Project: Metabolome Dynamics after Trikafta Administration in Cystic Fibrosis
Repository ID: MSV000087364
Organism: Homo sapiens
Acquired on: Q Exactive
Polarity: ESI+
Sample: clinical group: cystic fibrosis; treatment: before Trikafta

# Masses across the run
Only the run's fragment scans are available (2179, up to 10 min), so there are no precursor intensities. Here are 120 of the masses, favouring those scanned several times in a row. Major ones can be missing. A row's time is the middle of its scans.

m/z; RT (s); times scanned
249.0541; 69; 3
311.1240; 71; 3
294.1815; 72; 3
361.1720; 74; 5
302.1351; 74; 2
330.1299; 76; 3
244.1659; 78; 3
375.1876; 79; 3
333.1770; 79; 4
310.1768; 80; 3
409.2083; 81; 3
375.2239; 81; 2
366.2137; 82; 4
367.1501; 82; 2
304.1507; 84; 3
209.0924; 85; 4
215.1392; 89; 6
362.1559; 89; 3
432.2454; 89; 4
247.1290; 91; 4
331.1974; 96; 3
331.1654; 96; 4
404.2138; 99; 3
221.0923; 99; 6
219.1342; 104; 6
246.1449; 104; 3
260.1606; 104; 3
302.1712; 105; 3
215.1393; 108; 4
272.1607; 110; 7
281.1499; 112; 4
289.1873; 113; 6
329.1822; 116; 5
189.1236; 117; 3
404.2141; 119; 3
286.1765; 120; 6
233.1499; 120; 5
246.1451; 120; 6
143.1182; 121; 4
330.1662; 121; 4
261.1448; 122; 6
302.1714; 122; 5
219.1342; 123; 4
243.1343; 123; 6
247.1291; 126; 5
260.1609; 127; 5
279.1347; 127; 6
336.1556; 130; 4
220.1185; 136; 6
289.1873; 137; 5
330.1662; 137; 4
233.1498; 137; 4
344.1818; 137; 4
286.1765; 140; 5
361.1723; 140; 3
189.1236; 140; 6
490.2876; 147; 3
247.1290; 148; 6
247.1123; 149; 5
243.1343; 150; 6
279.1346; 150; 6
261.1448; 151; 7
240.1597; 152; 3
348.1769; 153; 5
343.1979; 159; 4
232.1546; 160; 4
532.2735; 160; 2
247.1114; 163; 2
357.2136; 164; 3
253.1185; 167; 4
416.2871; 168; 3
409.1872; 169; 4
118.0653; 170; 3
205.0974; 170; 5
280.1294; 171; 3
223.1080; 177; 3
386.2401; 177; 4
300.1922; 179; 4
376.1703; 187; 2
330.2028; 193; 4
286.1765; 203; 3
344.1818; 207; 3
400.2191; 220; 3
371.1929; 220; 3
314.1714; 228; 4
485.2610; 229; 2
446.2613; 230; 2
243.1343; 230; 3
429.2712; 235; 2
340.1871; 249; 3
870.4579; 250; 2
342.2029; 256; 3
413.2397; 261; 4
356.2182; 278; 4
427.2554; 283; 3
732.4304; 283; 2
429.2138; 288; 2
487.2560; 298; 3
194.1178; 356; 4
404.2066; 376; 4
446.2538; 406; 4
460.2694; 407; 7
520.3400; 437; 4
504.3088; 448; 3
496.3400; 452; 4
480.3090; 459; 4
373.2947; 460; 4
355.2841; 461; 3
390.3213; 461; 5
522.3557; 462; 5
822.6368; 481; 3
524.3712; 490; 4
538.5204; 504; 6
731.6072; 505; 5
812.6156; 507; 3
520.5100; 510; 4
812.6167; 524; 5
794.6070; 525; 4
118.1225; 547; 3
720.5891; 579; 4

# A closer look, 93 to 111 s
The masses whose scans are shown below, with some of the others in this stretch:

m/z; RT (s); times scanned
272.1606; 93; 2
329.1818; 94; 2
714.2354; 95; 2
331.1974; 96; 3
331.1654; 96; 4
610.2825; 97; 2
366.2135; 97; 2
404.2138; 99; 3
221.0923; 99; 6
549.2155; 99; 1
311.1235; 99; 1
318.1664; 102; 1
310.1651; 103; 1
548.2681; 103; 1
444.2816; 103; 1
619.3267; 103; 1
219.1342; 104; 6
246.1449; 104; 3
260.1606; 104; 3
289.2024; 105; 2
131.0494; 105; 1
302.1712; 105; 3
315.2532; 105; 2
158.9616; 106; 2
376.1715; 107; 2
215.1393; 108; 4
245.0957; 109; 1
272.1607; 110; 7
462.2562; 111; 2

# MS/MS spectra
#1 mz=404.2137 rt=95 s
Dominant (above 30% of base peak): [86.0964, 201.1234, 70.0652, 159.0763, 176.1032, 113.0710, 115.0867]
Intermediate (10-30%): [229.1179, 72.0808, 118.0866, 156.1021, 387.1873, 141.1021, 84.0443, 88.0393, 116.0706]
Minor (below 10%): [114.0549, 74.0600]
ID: Ion C16H30N5O7+, likely [M+H]+ of C16H29N5O7; structure open. Confidence 0.98.
Possible structures for C16H29N5O7 [M+H]+ (probability): CCC(C)C(NC(=O)C(N)CC(=O)O)C(=O)NC(CCCNC(N)=O)C(=O)O (in silico) (0.11); CC(C)CC(NC(=O)C(N)CC(=O)O)C(=O)NC(CCCNC(N)=O)C(=O)O (in silico) (0.03); not listed (0.86)
Peak formulas, by exact mass: 387.1873 = C16H27N4O7+ loss of NH3; 229.1179 = C10H17N2O4+ loss of C6H13N3O3; 201.1234 = C9H17N2O3+; 176.1032 = C6H14N3O3+; 159.0763 = C6H11N2O3+; 156.1021 = C8H14NO2+; 141.1021 = C7H13N2O+; 118.0866 = C5H12NO2+; 116.0706 = C5H10NO2+; 115.0867 = C5H11N2O+; 114.0549 = C5H8NO2+; 113.0710 = C5H9N2O+; 88.0393 = C3H6NO2+; 86.0964 = C5H12N+; 84.0443 = C4H6NO+; 74.0600 = C3H8NO+; 72.0808 = C4H10N+; 70.0652 = C4H8N+

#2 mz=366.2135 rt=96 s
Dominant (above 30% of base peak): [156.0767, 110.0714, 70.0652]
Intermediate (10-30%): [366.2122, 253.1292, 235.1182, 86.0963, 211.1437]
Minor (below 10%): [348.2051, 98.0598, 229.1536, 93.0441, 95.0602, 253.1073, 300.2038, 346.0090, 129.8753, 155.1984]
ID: Ion C17H28N5O4+, likely [M+H]+ of C17H27N5O4; structure open. Confidence 0.99.
Possible structures for C17H27N5O4 [M+H]+ (probability): CC(C)CC(N)C(=O)N1CCCC1C(=O)NC(Cc1cnc[nH]1)C(=O)O (0.49); CCC(C)C(N)C(=O)N1CCCC1C(=O)NC(Cc1cnc[nH]1)C(=O)O (0.06); not listed (0.45)
Peak formulas, by exact mass: 366.2122 = precursor; 300.2038 = C13H26N5O3+ loss of C4H2O; 253.1292 = C11H17N4O3+ loss of C6H11NO; 235.1182 = C11H15N4O2+ loss of C6H13NO2; 211.1437 = C11H19N2O2+ loss of C6H9N3O2; 156.0767 = C6H10N3O2+; 110.0714 = C5H8N3+; 98.0598 = C5H8NO+; 95.0602 = C5H7N2+; 93.0441 = C5H5N2+; 86.0963 = C5H12N+; 70.0652 = C4H8N+

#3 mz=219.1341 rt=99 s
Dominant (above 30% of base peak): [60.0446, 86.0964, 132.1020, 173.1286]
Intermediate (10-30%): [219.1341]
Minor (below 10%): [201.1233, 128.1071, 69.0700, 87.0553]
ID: [M+H]+, C9H18N2O4, CC(C)CC(NC(=O)C(N)CO)C(=O)O, Serylleucine [level 2] Isomers are not excluded.
Peak formulas, by exact mass: 219.1341 = precursor; 201.1233 = C9H17N2O3+ loss of H2O; 173.1286 = C8H17N2O2+ loss of CH2O2; 132.1020 = C6H14NO2+ loss of C3H5NO2; 128.1071 = C7H14NO+ loss of C2H5NO3; 87.0553 = C3H7N2O+ loss of C6H12O3; 86.0964 = C5H12N+ loss of C4H7NO4; 69.0700 = C5H9+ loss of C4H10N2O4; 60.0446 = C2H6NO+ loss of C7H13NO3

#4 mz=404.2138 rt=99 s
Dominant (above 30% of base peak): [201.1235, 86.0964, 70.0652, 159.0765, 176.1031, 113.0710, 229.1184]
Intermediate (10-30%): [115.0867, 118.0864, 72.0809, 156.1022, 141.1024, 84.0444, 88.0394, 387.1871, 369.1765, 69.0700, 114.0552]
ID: Ion C16H30N5O7+, likely [M+H]+ of C16H29N5O7; structure open. Confidence 0.98.
Possible structures for C16H29N5O7 [M+H]+ (probability): CCC(C)C(NC(=O)C(N)CC(=O)O)C(=O)NC(CCCNC(N)=O)C(=O)O (in silico) (0.11); CC(C)CC(NC(=O)C(N)CC(=O)O)C(=O)NC(CCCNC(N)=O)C(=O)O (in silico) (0.03); not listed (0.86)
Peak formulas, by exact mass: 387.1871 = C16H27N4O7+ loss of NH3; 369.1765 = C16H25N4O6+ loss of H2O + NH3; 229.1184 = C10H17N2O4+ loss of C6H13N3O3; 201.1235 = C9H17N2O3+; 176.1031 = C6H14N3O3+; 159.0765 = C6H11N2O3+; 156.1022 = C8H14NO2+; 141.1024 = C7H13N2O+; 118.0864 = C5H12NO2+; 115.0867 = C5H11N2O+; 114.0552 = C5H8NO2+; 113.0710 = C5H9N2O+; 88.0394 = C3H6NO2+; 86.0964 = C5H12N+; 84.0444 = C4H6NO+; 72.0809 = C4H10N+; 70.0652 = C4H8N+; 69.0700 = C5H9+

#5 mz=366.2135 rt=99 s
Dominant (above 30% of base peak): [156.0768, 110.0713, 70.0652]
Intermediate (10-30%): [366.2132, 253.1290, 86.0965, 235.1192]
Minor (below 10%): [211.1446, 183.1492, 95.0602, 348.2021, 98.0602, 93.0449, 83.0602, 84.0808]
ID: Ion C17H28N5O4+, likely [M+H]+ of C17H27N5O4; structure open. Confidence 1.00.
Possible structures for C17H27N5O4 [M+H]+ (probability): CC(C)CC(N)C(=O)N1CCCC1C(=O)NC(Cc1cnc[nH]1)C(=O)O (0.49); CCC(C)C(N)C(=O)N1CCCC1C(=O)NC(Cc1cnc[nH]1)C(=O)O (0.06); not listed (0.45)
Peak formulas, by exact mass: 366.2132 = precursor; 253.1290 = C11H17N4O3+ loss of C6H11NO; 235.1192 = C11H15N4O2+ loss of C6H13NO2; 211.1446 = C11H19N2O2+ loss of C6H9N3O2; 183.1492 = C10H19N2O+ loss of C7H9N3O3; 156.0768 = C6H10N3O2+; 110.0713 = C5H8N3+; 86.0965 = C5H12N+; 70.0652 = C4H8N+

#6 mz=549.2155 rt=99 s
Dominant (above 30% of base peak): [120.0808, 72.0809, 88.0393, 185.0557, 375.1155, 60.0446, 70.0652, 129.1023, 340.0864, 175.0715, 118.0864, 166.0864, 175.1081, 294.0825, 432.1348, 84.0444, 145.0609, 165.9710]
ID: Ion C20H33N6O12+, likely [M+H]+ of C20H32N6O12; structure open. Confidence 0.98.
Possible structures for C20H32N6O12 [M+H]+ (probability): CC(C)C(NC(=O)CNC(=O)C(CC(=O)O)NC(=O)CNC(=O)C(CO)NC(=O)C(N)CC(=O)O)C(=O)O (in silico) (0.06); CC(C)C(NC(=O)CNC(=O)C(CC(=O)O)NC(=O)CNC(=O)C(CC(=O)O)NC(=O)C(N)CO)C(=O)O (in silico) (0.04); not listed (0.90)
Peak formulas, by exact mass: 432.1348 = C15H22N5O10+ loss of C5H11NO2; 375.1155 = C13H19N4O9+ loss of C7H14N2O3; 185.0557 = C7H9N2O4+; 175.1081 = C7H15N2O3+; 175.0715 = C6H11N2O4+; 166.0864 = C9H12NO2+; 145.0609 = C5H9N2O3+; 129.1023 = C6H13N2O+; 120.0808 = C8H10N+; 118.0864 = C5H12NO2+; 88.0393 = C3H6NO2+; 84.0444 = C4H6NO+; 72.0809 = C4H10N+; 70.0652 = C4H8N+; 60.0446 = C2H6NO+

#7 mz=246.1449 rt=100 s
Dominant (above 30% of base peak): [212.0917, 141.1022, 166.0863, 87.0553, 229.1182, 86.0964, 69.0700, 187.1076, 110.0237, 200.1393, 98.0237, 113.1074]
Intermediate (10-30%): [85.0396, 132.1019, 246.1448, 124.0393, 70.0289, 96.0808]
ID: Ion C10H20N3O4+, likely [M+H]+ of C10H19N3O4; structure open. Confidence 1.00. Likely class: Carboxylic acids and derivatives.
Possible structures for C10H19N3O4 [M+H]+ (probability): Asparaginyl-Isoleucine, CCC(C)C(NC(=O)C(N)CC(N)=O)C(=O)O (0.18); Asn-Leu, CC(C)CC(NC(=O)C(N)CC(N)=O)C(=O)O (0.04); not listed (0.78)
Peak formulas, by exact mass: 246.1448 = precursor; 229.1182 = C10H17N2O4+ loss of NH3; 200.1393 = C9H18N3O2+ loss of CH2O2; 187.1076 = C8H15N2O3+ loss of C2H5NO; 166.0863 = C9H12NO2+; 141.1022 = C7H13N2O+ loss of C3H7NO3; 132.1019 = C6H14NO2+ loss of C4H6N2O2; 124.0393 = C6H6NO2+; 113.1074 = C6H13N2+ loss of C4H7NO4; 110.0237 = C5H4NO2+; 98.0237 = C4H4NO2+ loss of C6H16N2O2; 96.0808 = C6H10N+ loss of C4H10N2O4; 87.0553 = C3H7N2O+ loss of C7H13NO3; 86.0964 = C5H12N+ loss of C5H8N2O4; 85.0396 = C3H5N2O+ loss of C7H15NO3; 70.0289 = C3H4NO+ loss of C7H16N2O3; 69.0700 = C5H9+ loss of C5H11N3O4

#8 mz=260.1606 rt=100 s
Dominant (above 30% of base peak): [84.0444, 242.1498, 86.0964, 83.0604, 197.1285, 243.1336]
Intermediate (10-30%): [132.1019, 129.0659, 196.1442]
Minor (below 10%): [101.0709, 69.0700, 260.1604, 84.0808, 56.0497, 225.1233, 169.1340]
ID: Ion C11H22N3O4+, likely [M+H]+ of C11H21N3O4; structure open. Confidence 0.99.
Possible structures for C11H21N3O4 [M+H]+ (probability): Gln-Ile, CCC(C)C(NC(=O)C(N)CCC(N)=O)C(=O)O (0.10); Gln-Leu, CC(C)CC(NC(=O)C(N)CCC(N)=O)C(=O)O (0.06); not listed (0.84)
Peak formulas, by exact mass: 260.1604 = precursor; 243.1336 = C11H19N2O4+ loss of NH3; 242.1498 = C11H20N3O3+ loss of H2O; 225.1233 = C11H17N2O3+ loss of H2O + NH3; 197.1285 = C10H17N2O2+ loss of CH5NO2; 196.1442 = C10H18N3O+ loss of CH2O2 + H2O; 132.1019 = C6H14NO2+ loss of C5H8N2O2; 129.0659 = C5H9N2O2+ loss of C6H13NO2; 101.0709 = C4H9N2O+ loss of C7H13NO3; 86.0964 = C5H12N+ loss of C6H10N2O4; 84.0808 = C5H10N+ loss of C6H12N2O4; 84.0444 = C4H6NO+ loss of C7H16N2O3; 83.0604 = C4H7N2+ loss of C7H15NO4; 69.0700 = C5H9+ loss of C6H13N3O4; 56.0497 = C3H6N+

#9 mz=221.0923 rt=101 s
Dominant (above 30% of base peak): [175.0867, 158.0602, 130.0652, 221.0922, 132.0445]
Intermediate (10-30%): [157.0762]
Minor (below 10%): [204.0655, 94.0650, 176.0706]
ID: Tentatively Oxindolylalanine, NC(CC1C(=O)Nc2ccccc21)C(=O)O (C11H12N2O3, [M+H]+). Confidence 0.64.
Possible structures for C11H12N2O3 [M+H]+ (probability): Oxindolylalanine, NC(CC1C(=O)Nc2ccccc21)C(=O)O (0.64); O=C(O)C1CC2c3ccccc3NOC2N1 (0.04); 2-(3-amino-2-oxo-3,4-dihydro-1H-quinolin-4-yl)acetic acid, NC1C(=O)Nc2ccccc2C1CC(=O)O (0.04); O=C(O)C1CC2(O)c3ccccc3NC2N1 (0.03); not listed (0.25)
Peak formulas, by exact mass: 221.0922 = precursor; 175.0867 = C10H11N2O+ loss of CH2O2; 158.0602 = C10H8NO+ loss of CH5NO2; 157.0762 = C10H9N2+ loss of CH2O2 + H2O; 132.0445 = C8H6NO+ loss of C3H7NO2; 130.0652 = C9H8N+ loss of C2H5NO3

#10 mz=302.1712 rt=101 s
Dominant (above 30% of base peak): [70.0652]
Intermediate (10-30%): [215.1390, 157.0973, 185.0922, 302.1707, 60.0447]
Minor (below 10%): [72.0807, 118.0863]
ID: [M+H]+ of C13H23N3O5; probably Ser-Pro-Val, CC(C)C(NC(=O)C1CCCN1C(=O)C(N)CO)C(=O)O or a near isomer. Confidence 0.73.
Peak formulas, by exact mass: 302.1707 = precursor; 215.1390 = C10H19N2O3+ loss of C3H5NO2; 185.0922 = C8H13N2O3+ loss of C5H11NO2; 157.0973 = C7H13N2O2+ loss of C6H11NO3; 72.0807 = C4H10N+; 70.0652 = C4H8N+; 60.0447 = C2H6NO+

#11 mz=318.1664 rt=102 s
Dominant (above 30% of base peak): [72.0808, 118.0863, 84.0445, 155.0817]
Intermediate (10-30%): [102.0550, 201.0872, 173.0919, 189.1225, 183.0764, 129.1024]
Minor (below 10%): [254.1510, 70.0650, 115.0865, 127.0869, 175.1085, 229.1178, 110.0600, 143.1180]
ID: [M+H]+ of C13H23N3O6; a weak lead is Glu-Ala-Val, CC(NC(=O)C(N)CCC(=O)O)C(=O)NC(C(=O)O)C(C)C or something close to it. Confidence 0.54.
Peak formulas, by exact mass: 254.1510 = C12H20N3O3+ loss of CH2O2 + H2O; 229.1178 = C10H17N2O4+ loss of C3H7NO2; 201.0872 = C8H13N2O4+ loss of C5H11NO2; 189.1225 = C8H17N2O3+ loss of C5H7NO3; 183.0764 = C8H11N2O3+ loss of C5H13NO3; 175.1085 = C7H15N2O3+ loss of C6H9NO3; 173.0919 = C7H13N2O3+ loss of C6H11NO3; 155.0817 = C7H11N2O2+ loss of C6H13NO4; 143.1180 = C7H15N2O+ loss of C6H9NO5; 129.1024 = C6H13N2O+ loss of C7H11NO5; 127.0869 = C6H11N2O+ loss of C7H13NO5; 118.0863 = C5H12NO2+; 115.0865 = C5H11N2O+; 110.0600 = C6H8NO+; 102.0550 = C4H8NO2+; 84.0445 = C4H6NO+; 72.0808 = C4H10N+; 70.0650 = C4H8N+

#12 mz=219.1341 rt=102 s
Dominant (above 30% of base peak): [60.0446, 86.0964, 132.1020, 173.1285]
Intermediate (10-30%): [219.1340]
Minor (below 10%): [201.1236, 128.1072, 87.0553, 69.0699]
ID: Level 2: Serylleucine | C9H18N2O4 | [M+H]+ | CC(C)CC(NC(=O)C(N)CO)C(=O)O Isomers are not excluded.
Peak formulas, by exact mass: 219.1340 = precursor; 201.1236 = C9H17N2O3+ loss of H2O; 173.1285 = C8H17N2O2+ loss of CH2O2; 132.1020 = C6H14NO2+ loss of C3H5NO2; 128.1072 = C7H14NO+ loss of C2H5NO3; 87.0553 = C3H7N2O+ loss of C6H12O3; 86.0964 = C5H12N+ loss of C4H7NO4; 69.0699 = C5H9+ loss of C4H10N2O4; 60.0446 = C2H6NO+ loss of C7H13NO3

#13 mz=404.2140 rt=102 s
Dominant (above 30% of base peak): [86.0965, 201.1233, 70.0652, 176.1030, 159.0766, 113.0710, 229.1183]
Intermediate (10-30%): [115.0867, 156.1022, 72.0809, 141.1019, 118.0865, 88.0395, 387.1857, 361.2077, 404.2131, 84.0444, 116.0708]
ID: Ion C16H30N5O7+, likely [M+H]+ of C16H29N5O7; structure open. Confidence 0.98. Likely class: Polypeptides.
Possible structures for C16H29N5O7 [M+H]+ (probability): CCC(C)C(NC(=O)C(N)CC(=O)O)C(=O)NC(CCCNC(N)=O)C(=O)O (in silico) (0.11); CC(C)CC(NC(=O)C(N)CC(=O)O)C(=O)NC(CCCNC(N)=O)C(=O)O (in silico) (0.03); not listed (0.86)
Peak formulas, by exact mass: 404.2131 = precursor; 361.2077 = C15H29N4O6+ loss of HNCO; 229.1183 = C10H17N2O4+ loss of C6H13N3O3; 201.1233 = C9H17N2O3+; 176.1030 = C6H14N3O3+; 159.0766 = C6H11N2O3+; 156.1022 = C8H14NO2+; 141.1019 = C7H13N2O+; 118.0865 = C5H12NO2+; 116.0708 = C5H10NO2+; 115.0867 = C5H11N2O+; 113.0710 = C5H9N2O+; 88.0395 = C3H6NO2+; 86.0965 = C5H12N+; 84.0444 = C4H6NO+; 72.0809 = C4H10N+; 70.0652 = C4H8N+

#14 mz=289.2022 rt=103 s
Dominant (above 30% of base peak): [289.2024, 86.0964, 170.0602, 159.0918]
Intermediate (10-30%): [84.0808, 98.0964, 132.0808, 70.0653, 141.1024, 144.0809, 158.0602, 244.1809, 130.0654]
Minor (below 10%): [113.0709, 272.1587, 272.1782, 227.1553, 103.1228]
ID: C16H25N4O+ fits the precursor's mass; [M+H]+ of C16H24N4O. Structure not assigned.
Peak formulas, by exact mass: 289.2024 = precursor; 244.1809 = C15H22N3+ loss of CH3NO; 227.1553 = C15H19N2+ loss of CH6N2O; 159.0918 = C10H11N2+ loss of C6H14N2O; 158.0602 = C10H8NO+ loss of C6H17N3; 144.0809 = C10H10N+ loss of C6H15N3O; 141.1024 = C7H13N2O+ loss of C9H12N2; 132.0808 = C9H10N+ loss of C7H15N3O; 130.0654 = C9H8N+ loss of C7H17N3O; 113.0709 = C5H9N2O+ loss of C11H16N2; 103.1228 = C5H15N2+ loss of C11H10N2O; 98.0964 = C6H12N+ loss of C10H13N3O; 86.0964 = C5H12N+; 84.0808 = C5H10N+; 70.0653 = C4H8N+

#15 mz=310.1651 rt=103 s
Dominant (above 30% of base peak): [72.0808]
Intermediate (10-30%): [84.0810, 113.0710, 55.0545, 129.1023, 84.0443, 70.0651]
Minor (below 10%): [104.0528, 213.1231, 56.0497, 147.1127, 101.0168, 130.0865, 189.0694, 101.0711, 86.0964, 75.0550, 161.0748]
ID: Low-mass fragments fit 147.1127 C6H15N2O2+, 129.1023 C6H13N2O+, 113.0710 C5H9N2O+, 84.0810 C5H10N+, 84.0443 C4H6NO+, 72.0808 C4H10N+, 70.0651 C4H8N+, 56.0497 C3H6N+, 55.0545 C4H7+.

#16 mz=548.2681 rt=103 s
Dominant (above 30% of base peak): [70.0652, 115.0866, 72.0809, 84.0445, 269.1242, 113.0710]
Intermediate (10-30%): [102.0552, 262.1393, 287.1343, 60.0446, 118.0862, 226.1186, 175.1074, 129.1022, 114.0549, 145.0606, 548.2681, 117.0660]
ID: Ion C21H38N7O10+, likely [M+H]+ of C21H37N7O10; structure open. Confidence 0.99.
Possible structures for C21H37N7O10 [M+H]+ (probability): CC(C)C(NC(=O)CNC(=O)C(CO)NC(=O)C(CCCNC(N)=O)NC(=O)C(N)CCC(=O)O)C(=O)O (in silico) (0.12); not listed (0.88)
Peak formulas, by exact mass: 548.2681 = precursor; 262.1393 = C10H20N3O5+; 226.1186 = C10H16N3O3+; 175.1074 = C7H15N2O3+; 145.0606 = C5H9N2O3+; 129.1022 = C6H13N2O+; 118.0862 = C5H12NO2+; 117.0660 = C4H9N2O2+; 115.0866 = C5H11N2O+; 114.0549 = C5H8NO2+; 113.0710 = C5H9N2O+; 102.0552 = C4H8NO2+; 84.0445 = C4H6NO+; 72.0809 = C4H10N+; 70.0652 = C4H8N+; 60.0446 = C2H6NO+

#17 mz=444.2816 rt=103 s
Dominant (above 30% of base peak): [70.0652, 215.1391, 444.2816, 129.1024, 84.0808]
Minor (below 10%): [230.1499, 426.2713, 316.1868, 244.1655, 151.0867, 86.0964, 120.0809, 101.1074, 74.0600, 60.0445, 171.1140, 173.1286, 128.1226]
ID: Ion C20H38N5O6+, likely [M+H]+ of C20H37N5O6; structure open. Confidence 0.96.
Possible structures for C20H37N5O6 [M+H]+ (probability): CC(C)C(NC(=O)C1CCCN1C(=O)C(NC(=O)C(N)CCCCN)C(C)O)C(=O)O (in silico) (0.17); not listed (0.83)
Peak formulas, by exact mass: 444.2816 = precursor; 426.2713 = C20H36N5O5+ loss of H2O; 316.1868 = C14H26N3O5+ loss of C6H12N2O; 244.1655 = C11H22N3O3+; 230.1499 = C10H20N3O3+; 215.1391 = C10H19N2O3+; 151.0867 = C8H11N2O+; 129.1024 = C6H13N2O+; 84.0808 = C5H10N+; 70.0652 = C4H8N+

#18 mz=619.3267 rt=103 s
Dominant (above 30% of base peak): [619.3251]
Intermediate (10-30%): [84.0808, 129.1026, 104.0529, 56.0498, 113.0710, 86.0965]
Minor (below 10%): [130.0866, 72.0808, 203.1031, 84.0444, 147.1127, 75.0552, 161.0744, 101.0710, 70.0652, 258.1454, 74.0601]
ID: Ion C25H47N8O8S+, likely [M+H]+ of C25H46N8O8S; structure open. Confidence 0.91.
Peak formulas, by exact mass: 619.3251 = precursor; 161.0744 = C6H13N2OS+; 147.1127 = C6H15N2O2+; 130.0866 = C6H12NO2+; 129.1026 = C6H13N2O+; 113.0710 = C5H9N2O+; 104.0529 = C4H10NS+; 101.0710 = C4H9N2O+; 86.0965 = C5H12N+; 84.0808 = C5H10N+; 84.0444 = C4H6NO+; 75.0552 = C2H7N2O+; 74.0601 = C3H8NO+; 72.0808 = C4H10N+; 70.0652 = C4H8N+; 56.0498 = C3H6N+

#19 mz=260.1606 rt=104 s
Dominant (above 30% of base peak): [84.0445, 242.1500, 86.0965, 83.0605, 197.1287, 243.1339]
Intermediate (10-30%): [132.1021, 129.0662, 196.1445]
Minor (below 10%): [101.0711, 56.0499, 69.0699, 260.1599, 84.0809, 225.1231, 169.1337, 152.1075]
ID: Ion C11H22N3O4+, likely [M+H]+ of C11H21N3O4; structure open. Confidence 0.98.
Possible structures for C11H21N3O4 [M+H]+ (probability): Gln-Ile, CCC(C)C(NC(=O)C(N)CCC(N)=O)C(=O)O (0.10); Gln-Leu, CC(C)CC(NC(=O)C(N)CCC(N)=O)C(=O)O (0.06); not listed (0.84)
Peak formulas, by exact mass: 260.1599 = precursor; 243.1339 = C11H19N2O4+ loss of NH3; 242.1500 = C11H20N3O3+ loss of H2O; 225.1231 = C11H17N2O3+ loss of H2O + NH3; 197.1287 = C10H17N2O2+ loss of CH5NO2; 196.1445 = C10H18N3O+ loss of CH2O2 + H2O; 132.1021 = C6H14NO2+ loss of C5H8N2O2; 129.0662 = C5H9N2O2+ loss of C6H13NO2; 101.0711 = C4H9N2O+ loss of C7H13NO3; 86.0965 = C5H12N+ loss of C6H10N2O4; 84.0809 = C5H10N+ loss of C6H12N2O4; 84.0445 = C4H6NO+ loss of C7H16N2O3; 83.0605 = C4H7N2+ loss of C7H15NO4; 69.0699 = C5H9+ loss of C6H13N3O4; 56.0499 = C3H6N+

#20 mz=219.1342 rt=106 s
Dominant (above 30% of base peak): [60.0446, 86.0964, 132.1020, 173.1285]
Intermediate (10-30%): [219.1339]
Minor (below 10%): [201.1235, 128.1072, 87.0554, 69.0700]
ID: C9H18N2O4, seen as [M+H]+. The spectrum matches Serylleucine, O=C(NC(CC(C)C)C(=O)O)C(N)CO (MSI level 2). A positional isomer or stereoisomer could give the same spectrum.
Peak formulas, by exact mass: 219.1339 = precursor; 201.1235 = C9H17N2O3+ loss of H2O; 173.1285 = C8H17N2O2+ loss of CH2O2; 132.1020 = C6H14NO2+ loss of C3H5NO2; 128.1072 = C7H14NO+ loss of C2H5NO3; 87.0554 = C3H7N2O+ loss of C6H12O3; 86.0964 = C5H12N+ loss of C4H7NO4; 69.0700 = C5H9+ loss of C4H10N2O4; 60.0446 = C2H6NO+ loss of C7H13NO3

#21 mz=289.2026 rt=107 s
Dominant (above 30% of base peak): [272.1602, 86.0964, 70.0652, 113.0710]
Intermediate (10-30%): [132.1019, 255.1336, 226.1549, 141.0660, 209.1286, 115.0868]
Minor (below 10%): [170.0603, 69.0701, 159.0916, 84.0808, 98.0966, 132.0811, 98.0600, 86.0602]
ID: Low-mass fragments fit 159.0916 C10H11N2+, 115.0868 C5H11N2O+, 113.0710 C5H9N2O+, 86.0964 C5H12N+, 70.0652 C4H8N+, 69.0701 C5H9+.

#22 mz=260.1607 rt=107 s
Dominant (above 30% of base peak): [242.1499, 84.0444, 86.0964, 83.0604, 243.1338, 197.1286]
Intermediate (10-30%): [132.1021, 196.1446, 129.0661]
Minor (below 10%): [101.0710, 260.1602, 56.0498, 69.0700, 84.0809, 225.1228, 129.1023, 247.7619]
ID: Ion C11H22N3O4+, likely [M+H]+ of C11H21N3O4; structure open. Confidence 0.98.
Possible structures for C11H21N3O4 [M+H]+ (probability): Gln-Ile, CCC(C)C(NC(=O)C(N)CCC(N)=O)C(=O)O (0.10); Gln-Leu, CC(C)CC(NC(=O)C(N)CCC(N)=O)C(=O)O (0.06); not listed (0.84)
Peak formulas, by exact mass: 260.1602 = precursor; 243.1338 = C11H19N2O4+ loss of NH3; 242.1499 = C11H20N3O3+ loss of H2O; 197.1286 = C10H17N2O2+ loss of CH5NO2; 196.1446 = C10H18N3O+ loss of CH2O2 + H2O; 132.1021 = C6H14NO2+ loss of C5H8N2O2; 129.0661 = C5H9N2O2+ loss of C6H13NO2; 101.0710 = C4H9N2O+ loss of C7H13NO3; 86.0964 = C5H12N+ loss of C6H10N2O4; 84.0444 = C4H6NO+ loss of C7H16N2O3; 83.0604 = C4H7N2+ loss of C7H15NO4; 69.0700 = C5H9+ loss of C6H13N3O4; 56.0498 = C3H6N+

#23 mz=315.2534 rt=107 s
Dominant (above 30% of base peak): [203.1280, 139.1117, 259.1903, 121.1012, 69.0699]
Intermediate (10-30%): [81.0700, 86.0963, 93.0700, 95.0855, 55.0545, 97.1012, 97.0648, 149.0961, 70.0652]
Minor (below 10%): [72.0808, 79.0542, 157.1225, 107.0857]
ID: Dibutyl sebacate, C18H34O4, [M+H]+, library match (level 2). SMILES CCCCOC(=O)CCCCCCCCC(=O)OCCCC.
Peak formulas, by exact mass: 259.1903 = C14H27O4+ loss of C4H8; 203.1280 = C10H19O4+ loss of C8H16; 157.1225 = C9H17O2+ loss of C9H18O2; 149.0961 = C10H13O+; 139.1117 = C9H15O+ loss of C9H20O3; 121.1012 = C9H13+; 107.0857 = C8H11+; 97.1012 = C7H13+; 97.0648 = C6H9O+; 95.0855 = C7H11+; 93.0700 = C7H9+; 81.0700 = C6H9+; 79.0542 = C6H7+; 69.0699 = C5H9+; 55.0545 = C4H7+

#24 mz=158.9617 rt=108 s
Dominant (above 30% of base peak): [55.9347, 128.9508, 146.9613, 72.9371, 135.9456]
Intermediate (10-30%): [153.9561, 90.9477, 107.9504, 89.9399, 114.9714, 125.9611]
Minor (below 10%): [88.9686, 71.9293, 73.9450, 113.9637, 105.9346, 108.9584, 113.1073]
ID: Likely salt cluster ion. Confidence 0.80.

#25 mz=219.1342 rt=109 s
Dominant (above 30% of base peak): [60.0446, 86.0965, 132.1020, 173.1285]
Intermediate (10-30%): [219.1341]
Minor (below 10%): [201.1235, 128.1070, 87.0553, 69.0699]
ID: Level 2: Serylleucine | C9H18N2O4 | [M+H]+ | C(O)C(N)C(=O)NC(CC(C)C)C(=O)O Regioisomers cannot be ruled out by MS2.
Peak formulas, by exact mass: 219.1341 = precursor; 201.1235 = C9H17N2O3+ loss of H2O; 173.1285 = C8H17N2O2+ loss of CH2O2; 132.1020 = C6H14NO2+ loss of C3H5NO2; 128.1070 = C7H14NO+ loss of C2H5NO3; 87.0553 = C3H7N2O+ loss of C6H12O3; 86.0965 = C5H12N+ loss of C4H7NO4; 69.0699 = C5H9+ loss of C4H10N2O4; 60.0446 = C2H6NO+ loss of C7H13NO3

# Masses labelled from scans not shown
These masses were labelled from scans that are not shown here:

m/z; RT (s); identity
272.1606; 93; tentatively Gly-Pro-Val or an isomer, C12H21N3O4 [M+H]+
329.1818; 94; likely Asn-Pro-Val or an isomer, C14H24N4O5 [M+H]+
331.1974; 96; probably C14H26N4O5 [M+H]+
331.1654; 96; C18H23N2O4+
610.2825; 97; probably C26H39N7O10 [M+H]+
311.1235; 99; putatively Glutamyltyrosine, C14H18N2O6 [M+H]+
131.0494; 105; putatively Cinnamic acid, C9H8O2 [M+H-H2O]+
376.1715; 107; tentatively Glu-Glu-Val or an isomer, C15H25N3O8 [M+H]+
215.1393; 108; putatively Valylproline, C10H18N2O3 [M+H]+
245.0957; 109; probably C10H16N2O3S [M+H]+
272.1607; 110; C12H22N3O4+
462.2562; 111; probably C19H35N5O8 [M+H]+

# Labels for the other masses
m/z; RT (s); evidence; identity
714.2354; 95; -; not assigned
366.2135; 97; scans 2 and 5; probably C17H27N5O4 [M+H]+
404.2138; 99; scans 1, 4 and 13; probably C16H29N5O7 [M+H]+
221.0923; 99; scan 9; tentatively Oxindolylalanine, C11H12N2O3 [M+H]+
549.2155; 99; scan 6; probably C20H32N6O12 [M+H]+
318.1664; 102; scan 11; tentatively Glu-Ala-Val or an isomer, C13H23N3O6 [M+H]+
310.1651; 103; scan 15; not assigned
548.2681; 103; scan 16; probably C21H37N7O10 [M+H]+
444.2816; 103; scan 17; probably C20H37N5O6 [M+H]+
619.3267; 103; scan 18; probably C25H46N8O8S [M+H]+
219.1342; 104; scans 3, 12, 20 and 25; putatively Serylleucine or an isomer, C9H18N2O4 [M+H]+
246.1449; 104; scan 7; probably C10H19N3O4 [M+H]+
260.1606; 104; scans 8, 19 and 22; probably C11H21N3O4 [M+H]+
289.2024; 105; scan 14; probably C16H24N4O [M+H]+
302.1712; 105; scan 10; likely Ser-Pro-Val or an isomer, C13H23N3O5 [M+H]+
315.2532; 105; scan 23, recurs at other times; putatively Dibutyl sebacate, C18H34O4 [M+H]+, usually a lab contaminant (perhaps background, or a peak's tail)
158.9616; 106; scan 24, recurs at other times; probably a salt cluster ion (perhaps background, or a peak's tail)